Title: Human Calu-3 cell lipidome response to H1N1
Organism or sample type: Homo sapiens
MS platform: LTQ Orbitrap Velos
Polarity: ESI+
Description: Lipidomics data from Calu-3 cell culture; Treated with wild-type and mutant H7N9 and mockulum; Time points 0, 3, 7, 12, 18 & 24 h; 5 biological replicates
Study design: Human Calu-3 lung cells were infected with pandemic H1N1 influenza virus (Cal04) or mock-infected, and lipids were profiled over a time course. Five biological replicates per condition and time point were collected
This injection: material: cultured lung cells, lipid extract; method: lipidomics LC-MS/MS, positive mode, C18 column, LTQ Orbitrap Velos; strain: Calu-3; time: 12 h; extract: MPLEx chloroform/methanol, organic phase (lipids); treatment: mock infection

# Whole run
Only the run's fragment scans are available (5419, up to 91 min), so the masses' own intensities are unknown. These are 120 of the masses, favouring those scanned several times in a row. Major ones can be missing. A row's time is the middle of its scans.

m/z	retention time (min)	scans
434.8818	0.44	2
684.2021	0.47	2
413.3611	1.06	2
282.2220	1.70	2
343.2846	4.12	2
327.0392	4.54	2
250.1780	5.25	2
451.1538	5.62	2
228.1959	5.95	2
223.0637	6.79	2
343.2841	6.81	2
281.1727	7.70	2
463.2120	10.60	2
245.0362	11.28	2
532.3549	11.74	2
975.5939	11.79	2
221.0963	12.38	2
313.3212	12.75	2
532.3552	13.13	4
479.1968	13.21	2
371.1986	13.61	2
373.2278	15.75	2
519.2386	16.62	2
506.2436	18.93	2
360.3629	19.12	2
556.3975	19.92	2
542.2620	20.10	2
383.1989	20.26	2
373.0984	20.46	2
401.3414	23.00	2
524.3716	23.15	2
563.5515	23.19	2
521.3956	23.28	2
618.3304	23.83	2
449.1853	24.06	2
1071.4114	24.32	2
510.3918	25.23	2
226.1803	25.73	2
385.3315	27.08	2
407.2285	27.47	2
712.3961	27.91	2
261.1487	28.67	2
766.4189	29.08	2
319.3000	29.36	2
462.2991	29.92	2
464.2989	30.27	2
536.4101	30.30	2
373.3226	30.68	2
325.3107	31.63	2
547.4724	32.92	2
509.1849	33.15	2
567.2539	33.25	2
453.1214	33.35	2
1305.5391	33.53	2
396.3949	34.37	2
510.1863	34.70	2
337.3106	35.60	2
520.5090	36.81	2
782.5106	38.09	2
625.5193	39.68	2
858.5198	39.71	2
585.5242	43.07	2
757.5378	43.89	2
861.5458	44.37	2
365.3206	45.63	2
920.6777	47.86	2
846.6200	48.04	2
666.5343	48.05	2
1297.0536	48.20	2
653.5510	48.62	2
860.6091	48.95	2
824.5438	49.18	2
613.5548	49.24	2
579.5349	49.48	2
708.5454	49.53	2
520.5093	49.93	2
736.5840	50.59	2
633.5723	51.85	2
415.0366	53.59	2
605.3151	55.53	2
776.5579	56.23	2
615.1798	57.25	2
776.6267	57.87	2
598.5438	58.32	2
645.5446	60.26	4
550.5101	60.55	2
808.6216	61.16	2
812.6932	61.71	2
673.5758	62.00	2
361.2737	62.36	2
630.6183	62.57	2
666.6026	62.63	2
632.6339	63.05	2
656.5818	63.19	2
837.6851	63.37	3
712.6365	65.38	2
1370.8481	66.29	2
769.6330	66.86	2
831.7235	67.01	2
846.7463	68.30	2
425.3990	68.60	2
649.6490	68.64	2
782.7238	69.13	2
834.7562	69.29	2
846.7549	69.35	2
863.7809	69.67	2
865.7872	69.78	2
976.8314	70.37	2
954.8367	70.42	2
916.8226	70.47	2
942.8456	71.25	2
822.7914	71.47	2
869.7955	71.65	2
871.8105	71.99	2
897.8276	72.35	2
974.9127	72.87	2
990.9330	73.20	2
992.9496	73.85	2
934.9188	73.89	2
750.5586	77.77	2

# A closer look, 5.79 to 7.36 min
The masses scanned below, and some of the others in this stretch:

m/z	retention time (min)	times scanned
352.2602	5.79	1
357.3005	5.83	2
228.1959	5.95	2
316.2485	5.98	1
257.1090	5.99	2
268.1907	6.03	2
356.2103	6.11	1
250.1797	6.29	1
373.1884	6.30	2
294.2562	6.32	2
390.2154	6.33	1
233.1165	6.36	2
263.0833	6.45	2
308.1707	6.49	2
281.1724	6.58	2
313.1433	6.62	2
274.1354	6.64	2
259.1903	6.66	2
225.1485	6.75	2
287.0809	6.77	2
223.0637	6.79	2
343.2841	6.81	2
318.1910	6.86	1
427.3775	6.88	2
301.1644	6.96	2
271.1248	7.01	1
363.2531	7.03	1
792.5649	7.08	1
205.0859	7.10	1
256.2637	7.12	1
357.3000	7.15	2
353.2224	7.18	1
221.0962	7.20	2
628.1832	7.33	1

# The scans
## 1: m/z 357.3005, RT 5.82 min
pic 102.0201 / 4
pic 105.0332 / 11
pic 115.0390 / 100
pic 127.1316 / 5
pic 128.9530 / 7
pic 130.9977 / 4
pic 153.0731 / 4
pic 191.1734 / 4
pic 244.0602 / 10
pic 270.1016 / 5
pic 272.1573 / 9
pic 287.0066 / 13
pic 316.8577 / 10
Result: Likely formula C21H40O4 ([M+H]+, ion C21H41O4+). Class: Fatty Acyls.
Peak assignments: 105.0332 = C7H5O+; 115.0390 = C5H7O3+

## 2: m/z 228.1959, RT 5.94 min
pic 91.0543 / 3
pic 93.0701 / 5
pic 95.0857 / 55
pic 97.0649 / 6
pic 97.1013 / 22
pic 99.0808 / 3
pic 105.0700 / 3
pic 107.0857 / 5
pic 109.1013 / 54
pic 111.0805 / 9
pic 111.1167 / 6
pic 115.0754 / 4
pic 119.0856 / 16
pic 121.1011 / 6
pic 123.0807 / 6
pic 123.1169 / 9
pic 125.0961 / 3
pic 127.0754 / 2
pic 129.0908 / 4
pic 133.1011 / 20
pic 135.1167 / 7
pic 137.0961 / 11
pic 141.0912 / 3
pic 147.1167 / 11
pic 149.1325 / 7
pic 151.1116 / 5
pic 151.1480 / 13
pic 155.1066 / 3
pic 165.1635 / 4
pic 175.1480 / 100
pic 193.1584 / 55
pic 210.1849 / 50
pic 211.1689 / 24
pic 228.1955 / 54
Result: The ion is C13H26NO2+.
Peak assignments: 93.0701 = C7H9+; 95.0857 = C7H11+; 97.0649 = C6H9O+; 97.1013 = C7H13+; 107.0857 = C8H11+; 109.1013 = C8H13+; 111.0805 = C7H11O+; 111.1167 = C8H15+; 119.0856 = C9H11+; 121.1011 = C9H13+; 123.0807 = C8H11O+; 123.1169 = C9H15+; 129.0908 = C7H13O2+ (loss of C6H13N); 133.1011 = C10H13+; 135.1167 = C10H15+; 147.1167 = C11H15+; 149.1325 = C11H17+; 151.1116 = C10H15O+; 151.1480 = C11H19+ (loss of C2H7NO2); 175.1480 = C13H19+ (loss of 2 H2O + NH3); 193.1584 = C13H21O+ (loss of H2O + NH3); 210.1849 = C13H24NO+ (loss of H2O); 211.1689 = C13H23O2+ (loss of NH3); 228.1955 = C13H26NO2+ precursor

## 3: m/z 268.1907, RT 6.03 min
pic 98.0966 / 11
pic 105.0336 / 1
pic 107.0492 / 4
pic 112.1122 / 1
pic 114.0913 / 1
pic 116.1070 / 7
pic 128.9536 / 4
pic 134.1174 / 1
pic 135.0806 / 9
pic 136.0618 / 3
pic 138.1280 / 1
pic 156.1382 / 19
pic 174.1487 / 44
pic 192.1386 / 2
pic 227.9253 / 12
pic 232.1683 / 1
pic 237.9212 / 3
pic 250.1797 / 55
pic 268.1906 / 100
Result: Likely formula C15H25NO3 ([M+H]+, ion C15H26NO3+). Class: Phenol ethers.
Possible structures for C15H25NO3 [M+H]+ (probability): CC(O)CN(CC(C)O)CC(C)Oc1ccccc1 (in silico) 14%; CC(O)CN(CC(C)O)C(C)COc1ccccc1 (in silico) 5%; other 81%
Peak assignments: 98.0966 = C6H12N+; 107.0492 = C7H7O+; 116.1070 = C6H14NO+; 135.0806 = C9H11O+; 156.1382 = C9H18NO+; 174.1487 = C9H20NO2+ (loss of C6H6O); 250.1797 = C15H24NO2+ (loss of H2O); 268.1906 = C15H26NO3+ precursor

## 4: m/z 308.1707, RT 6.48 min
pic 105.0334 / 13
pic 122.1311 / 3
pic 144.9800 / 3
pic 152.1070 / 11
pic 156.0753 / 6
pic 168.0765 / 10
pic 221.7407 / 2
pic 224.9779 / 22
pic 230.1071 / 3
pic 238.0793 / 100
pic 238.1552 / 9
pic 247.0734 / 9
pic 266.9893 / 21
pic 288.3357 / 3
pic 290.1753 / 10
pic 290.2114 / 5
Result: Low-mass fragments fit 168.0765 C7H10N3O2+.

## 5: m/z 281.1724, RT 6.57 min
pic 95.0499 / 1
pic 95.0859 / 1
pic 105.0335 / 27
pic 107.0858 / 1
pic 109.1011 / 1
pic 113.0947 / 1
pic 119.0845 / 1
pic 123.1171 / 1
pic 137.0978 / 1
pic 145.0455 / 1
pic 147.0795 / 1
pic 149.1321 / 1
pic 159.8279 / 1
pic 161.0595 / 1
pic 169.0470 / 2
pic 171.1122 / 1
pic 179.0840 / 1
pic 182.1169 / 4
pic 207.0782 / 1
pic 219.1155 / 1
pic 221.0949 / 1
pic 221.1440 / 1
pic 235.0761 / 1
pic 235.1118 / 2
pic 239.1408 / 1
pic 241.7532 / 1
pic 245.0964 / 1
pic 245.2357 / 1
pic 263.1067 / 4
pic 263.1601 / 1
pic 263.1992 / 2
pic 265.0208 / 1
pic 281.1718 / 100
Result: Best ion formula, uncertain: C14H26NaO4+. This spectrum alone may not be enough to confirm it.
Peak assignments: 95.0859 = C7H11+; 105.0335 = C7H5O+; 109.1011 = C8H13+; 169.0470 = C6H10NaO4+; 281.1718 = C14H26NaO4+ precursor

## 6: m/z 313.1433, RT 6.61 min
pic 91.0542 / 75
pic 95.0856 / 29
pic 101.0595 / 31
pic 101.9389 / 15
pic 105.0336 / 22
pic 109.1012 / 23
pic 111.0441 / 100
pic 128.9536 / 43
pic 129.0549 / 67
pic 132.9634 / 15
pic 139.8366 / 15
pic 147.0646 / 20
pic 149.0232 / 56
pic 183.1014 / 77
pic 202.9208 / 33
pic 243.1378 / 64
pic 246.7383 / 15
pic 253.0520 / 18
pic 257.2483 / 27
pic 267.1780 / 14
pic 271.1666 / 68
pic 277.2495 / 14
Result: Likely formula C19H20O4 ([M+H]+, ion C19H21O4+).
Peak assignments: 91.0542 = C7H7+; 95.0856 = C7H11+; 101.0595 = C5H9O2+; 105.0336 = C7H5O+; 109.1012 = C8H13+; 111.0441 = C6H7O2+; 129.0549 = C6H9O3+; 147.0646 = C6H11O4+; 149.0232 = C8H5O3+; 183.1014 = C10H15O3+; 243.1378 = C16H19O2+ (loss of C3H2O2)

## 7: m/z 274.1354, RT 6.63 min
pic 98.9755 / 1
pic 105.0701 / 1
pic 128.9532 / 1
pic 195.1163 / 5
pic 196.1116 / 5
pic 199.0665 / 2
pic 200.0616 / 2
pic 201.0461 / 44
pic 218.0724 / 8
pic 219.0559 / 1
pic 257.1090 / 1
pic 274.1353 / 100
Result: Candidate ion formulas, none certain: C17H21ClN+, score 0.80. If right, neutral C17H20ClN, [M+H]+. If C17H21ClN+: peaks explained: 218.0724 C13H13ClN+, 201.0461 C13H10Cl+, 196.1116 C14H14N+, 195.1163 C15H15+. Mass differences fit C4H8 to 218.0724.

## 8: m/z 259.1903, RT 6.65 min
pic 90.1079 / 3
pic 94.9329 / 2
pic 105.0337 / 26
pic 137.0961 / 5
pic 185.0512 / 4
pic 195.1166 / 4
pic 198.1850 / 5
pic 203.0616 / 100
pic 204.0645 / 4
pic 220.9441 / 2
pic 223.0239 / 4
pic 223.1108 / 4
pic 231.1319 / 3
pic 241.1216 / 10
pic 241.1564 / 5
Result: Best ion formula, uncertain: C14H27O4+. A better scan would help confirm this.

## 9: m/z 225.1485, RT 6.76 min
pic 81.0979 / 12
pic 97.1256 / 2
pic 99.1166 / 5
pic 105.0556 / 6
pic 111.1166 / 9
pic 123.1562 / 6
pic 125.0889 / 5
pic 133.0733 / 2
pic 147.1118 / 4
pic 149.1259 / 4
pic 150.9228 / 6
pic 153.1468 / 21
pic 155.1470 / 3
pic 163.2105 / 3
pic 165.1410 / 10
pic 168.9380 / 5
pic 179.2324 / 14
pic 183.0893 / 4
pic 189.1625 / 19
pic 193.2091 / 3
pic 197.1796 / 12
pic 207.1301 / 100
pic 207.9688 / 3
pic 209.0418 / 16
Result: Best ion formula, uncertain: C13H21O3+. Some main peaks are unassigned, so the spectrum may be mixed.

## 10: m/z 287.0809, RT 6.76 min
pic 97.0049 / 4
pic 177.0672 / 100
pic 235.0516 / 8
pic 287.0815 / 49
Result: Best ion formula, uncertain: C9H21O6P2+.
Possible structures for C9H20O6P2 [M+H]+ (probability): CCC1(COP(C)(=O)OC)COP(C)(=O)OC1 29%; other 71%
Peak assignments: 177.0672 = C7H14O3P+; 287.0815 = C9H21O6P2+ precursor

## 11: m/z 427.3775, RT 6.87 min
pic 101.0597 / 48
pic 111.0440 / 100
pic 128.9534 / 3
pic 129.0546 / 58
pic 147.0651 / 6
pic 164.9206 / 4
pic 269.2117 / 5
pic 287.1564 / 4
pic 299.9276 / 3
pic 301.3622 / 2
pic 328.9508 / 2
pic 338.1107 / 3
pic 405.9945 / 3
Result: Likely formula C26H50O4 ([M+H]+, ion C26H51O4+). Class: Fatty Acyls.
Possible structures for C26H50O4 [M+H]+ (probability): bis(8-methylnonyl) hexanedioate, CC(C)CCCCCCCOC(=O)CCCCC(=O)OCCCCCCCC(C)C 21%; didecyl hexanedioate, CCCCCCCCCCOC(=O)CCCCC(=O)OCCCCCCCCCC 8%; bis(5-methyl-2-propan-2-ylhexyl) hexanedioate, CC(C)CCC(COC(=O)CCCCC(=O)OCC(CCC(C)C)C(C)C)C(C)C 3%; other 68%
Peak assignments: 101.0597 = C5H9O2+; 111.0440 = C6H7O2+; 129.0546 = C6H9O3+; 147.0651 = C6H11O4+; 269.2117 = C16H29O3+

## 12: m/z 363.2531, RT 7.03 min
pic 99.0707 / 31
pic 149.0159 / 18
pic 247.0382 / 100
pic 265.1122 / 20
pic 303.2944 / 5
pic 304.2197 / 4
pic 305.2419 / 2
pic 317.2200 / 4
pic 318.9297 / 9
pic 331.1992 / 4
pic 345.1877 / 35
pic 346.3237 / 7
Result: Best ion formula, uncertain: C22H35O4+. A better scan would help confirm this. Some main peaks are unassigned, so the spectrum may be mixed.

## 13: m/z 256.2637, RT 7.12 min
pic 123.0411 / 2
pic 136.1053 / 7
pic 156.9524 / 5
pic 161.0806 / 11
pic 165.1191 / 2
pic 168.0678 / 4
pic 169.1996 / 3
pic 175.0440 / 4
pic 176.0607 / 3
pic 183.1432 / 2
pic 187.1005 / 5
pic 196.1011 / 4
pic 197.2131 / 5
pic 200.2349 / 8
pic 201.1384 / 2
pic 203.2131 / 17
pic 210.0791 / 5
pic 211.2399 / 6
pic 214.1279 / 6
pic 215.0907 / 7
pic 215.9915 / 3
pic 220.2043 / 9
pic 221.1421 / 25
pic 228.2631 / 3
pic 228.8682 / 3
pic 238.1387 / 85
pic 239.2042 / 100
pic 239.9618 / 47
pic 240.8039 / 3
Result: Best ion formula, uncertain: C16H34NO+. Some main peaks are unassigned, so the spectrum may be mixed.

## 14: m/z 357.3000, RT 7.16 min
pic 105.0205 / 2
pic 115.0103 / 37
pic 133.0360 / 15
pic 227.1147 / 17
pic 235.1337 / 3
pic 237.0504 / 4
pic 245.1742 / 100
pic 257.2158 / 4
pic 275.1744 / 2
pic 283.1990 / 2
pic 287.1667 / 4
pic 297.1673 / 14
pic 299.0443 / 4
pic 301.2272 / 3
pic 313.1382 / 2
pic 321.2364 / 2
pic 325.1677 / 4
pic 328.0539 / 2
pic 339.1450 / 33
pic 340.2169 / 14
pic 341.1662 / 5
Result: Best ion formula, uncertain: C21H41O4+. Some main peaks are unassigned, so the spectrum may be mixed.

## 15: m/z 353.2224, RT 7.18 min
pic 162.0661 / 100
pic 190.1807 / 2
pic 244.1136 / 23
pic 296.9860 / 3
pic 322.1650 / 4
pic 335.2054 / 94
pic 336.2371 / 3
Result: Best ion formula, uncertain: C22H29N2O2+. Some main peaks are unassigned, so the spectrum may be mixed.

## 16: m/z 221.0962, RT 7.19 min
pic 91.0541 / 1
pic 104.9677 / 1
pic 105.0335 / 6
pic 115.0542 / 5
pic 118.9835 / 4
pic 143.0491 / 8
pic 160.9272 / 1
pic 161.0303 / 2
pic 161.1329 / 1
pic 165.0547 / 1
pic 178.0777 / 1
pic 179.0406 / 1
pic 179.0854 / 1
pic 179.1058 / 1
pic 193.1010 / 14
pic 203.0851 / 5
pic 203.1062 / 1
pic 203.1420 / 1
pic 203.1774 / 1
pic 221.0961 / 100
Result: Likely formula C16H12O ([M+H]+, ion C16H13O+).
Possible structures for C16H12O [M+H]+ (probability): 2,5-diphenylfuran, c1ccc(-c2ccc(-c3ccccc3)o2)cc1 28%; other 72%
Peak assignments: 105.0335 = C7H5O+; 115.0542 = C9H7+; 143.0491 = C10H7O+ (loss of C6H6); 179.0854 = C14H11+ (loss of C2H2O); 193.1010 = C15H13+ (loss of CO); 203.0851 = C16H11+ (loss of H2O); 221.0961 = C16H13O+ precursor

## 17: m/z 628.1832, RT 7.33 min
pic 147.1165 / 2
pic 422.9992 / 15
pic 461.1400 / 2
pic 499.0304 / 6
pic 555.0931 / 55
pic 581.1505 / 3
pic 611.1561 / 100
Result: Candidate ion formulas, none certain: C28H37BrF2N3O6+, score 0.14. Mass differences fit NH3 to 611.1561.

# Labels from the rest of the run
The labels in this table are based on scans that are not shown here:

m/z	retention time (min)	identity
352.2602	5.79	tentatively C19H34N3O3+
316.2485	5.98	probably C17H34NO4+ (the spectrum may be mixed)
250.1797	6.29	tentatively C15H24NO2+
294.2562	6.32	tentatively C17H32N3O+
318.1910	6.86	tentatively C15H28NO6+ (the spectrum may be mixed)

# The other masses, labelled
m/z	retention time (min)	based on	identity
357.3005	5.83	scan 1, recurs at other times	probably C21H40O4 [M+H]+ (perhaps background, or a peak's tail)
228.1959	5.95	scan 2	C13H26NO2+
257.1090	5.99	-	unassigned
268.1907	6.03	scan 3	probably C15H25NO3 [M+H]+
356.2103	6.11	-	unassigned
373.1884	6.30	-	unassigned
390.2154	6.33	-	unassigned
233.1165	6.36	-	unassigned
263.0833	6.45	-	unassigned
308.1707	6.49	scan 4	unassigned
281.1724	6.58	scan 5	tentatively C14H26NaO4+
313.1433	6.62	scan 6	probably C19H20O4 [M+H]+
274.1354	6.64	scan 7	unassigned
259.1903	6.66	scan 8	tentatively C14H27O4+
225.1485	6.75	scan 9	tentatively C13H21O3+ (the spectrum may be mixed)
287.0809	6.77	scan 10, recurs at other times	tentatively C9H21O6P2+ (perhaps background, or a peak's tail)
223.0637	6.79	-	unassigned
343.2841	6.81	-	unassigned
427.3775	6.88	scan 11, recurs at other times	probably C26H50O4 [M+H]+ (perhaps background, or a peak's tail)
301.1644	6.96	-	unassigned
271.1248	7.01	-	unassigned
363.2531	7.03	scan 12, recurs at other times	tentatively C22H35O4+ (the spectrum may be mixed) (perhaps background, or a peak's tail)
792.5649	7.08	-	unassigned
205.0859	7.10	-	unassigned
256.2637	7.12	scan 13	tentatively C16H34NO+ (the spectrum may be mixed)
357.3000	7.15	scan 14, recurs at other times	tentatively C21H41O4+ (the spectrum may be mixed) (perhaps background, or a peak's tail)
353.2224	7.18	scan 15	tentatively C22H29N2O2+ (the spectrum may be mixed)
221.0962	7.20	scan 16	probably C16H12O [M+H]+
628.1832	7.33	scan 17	unassigned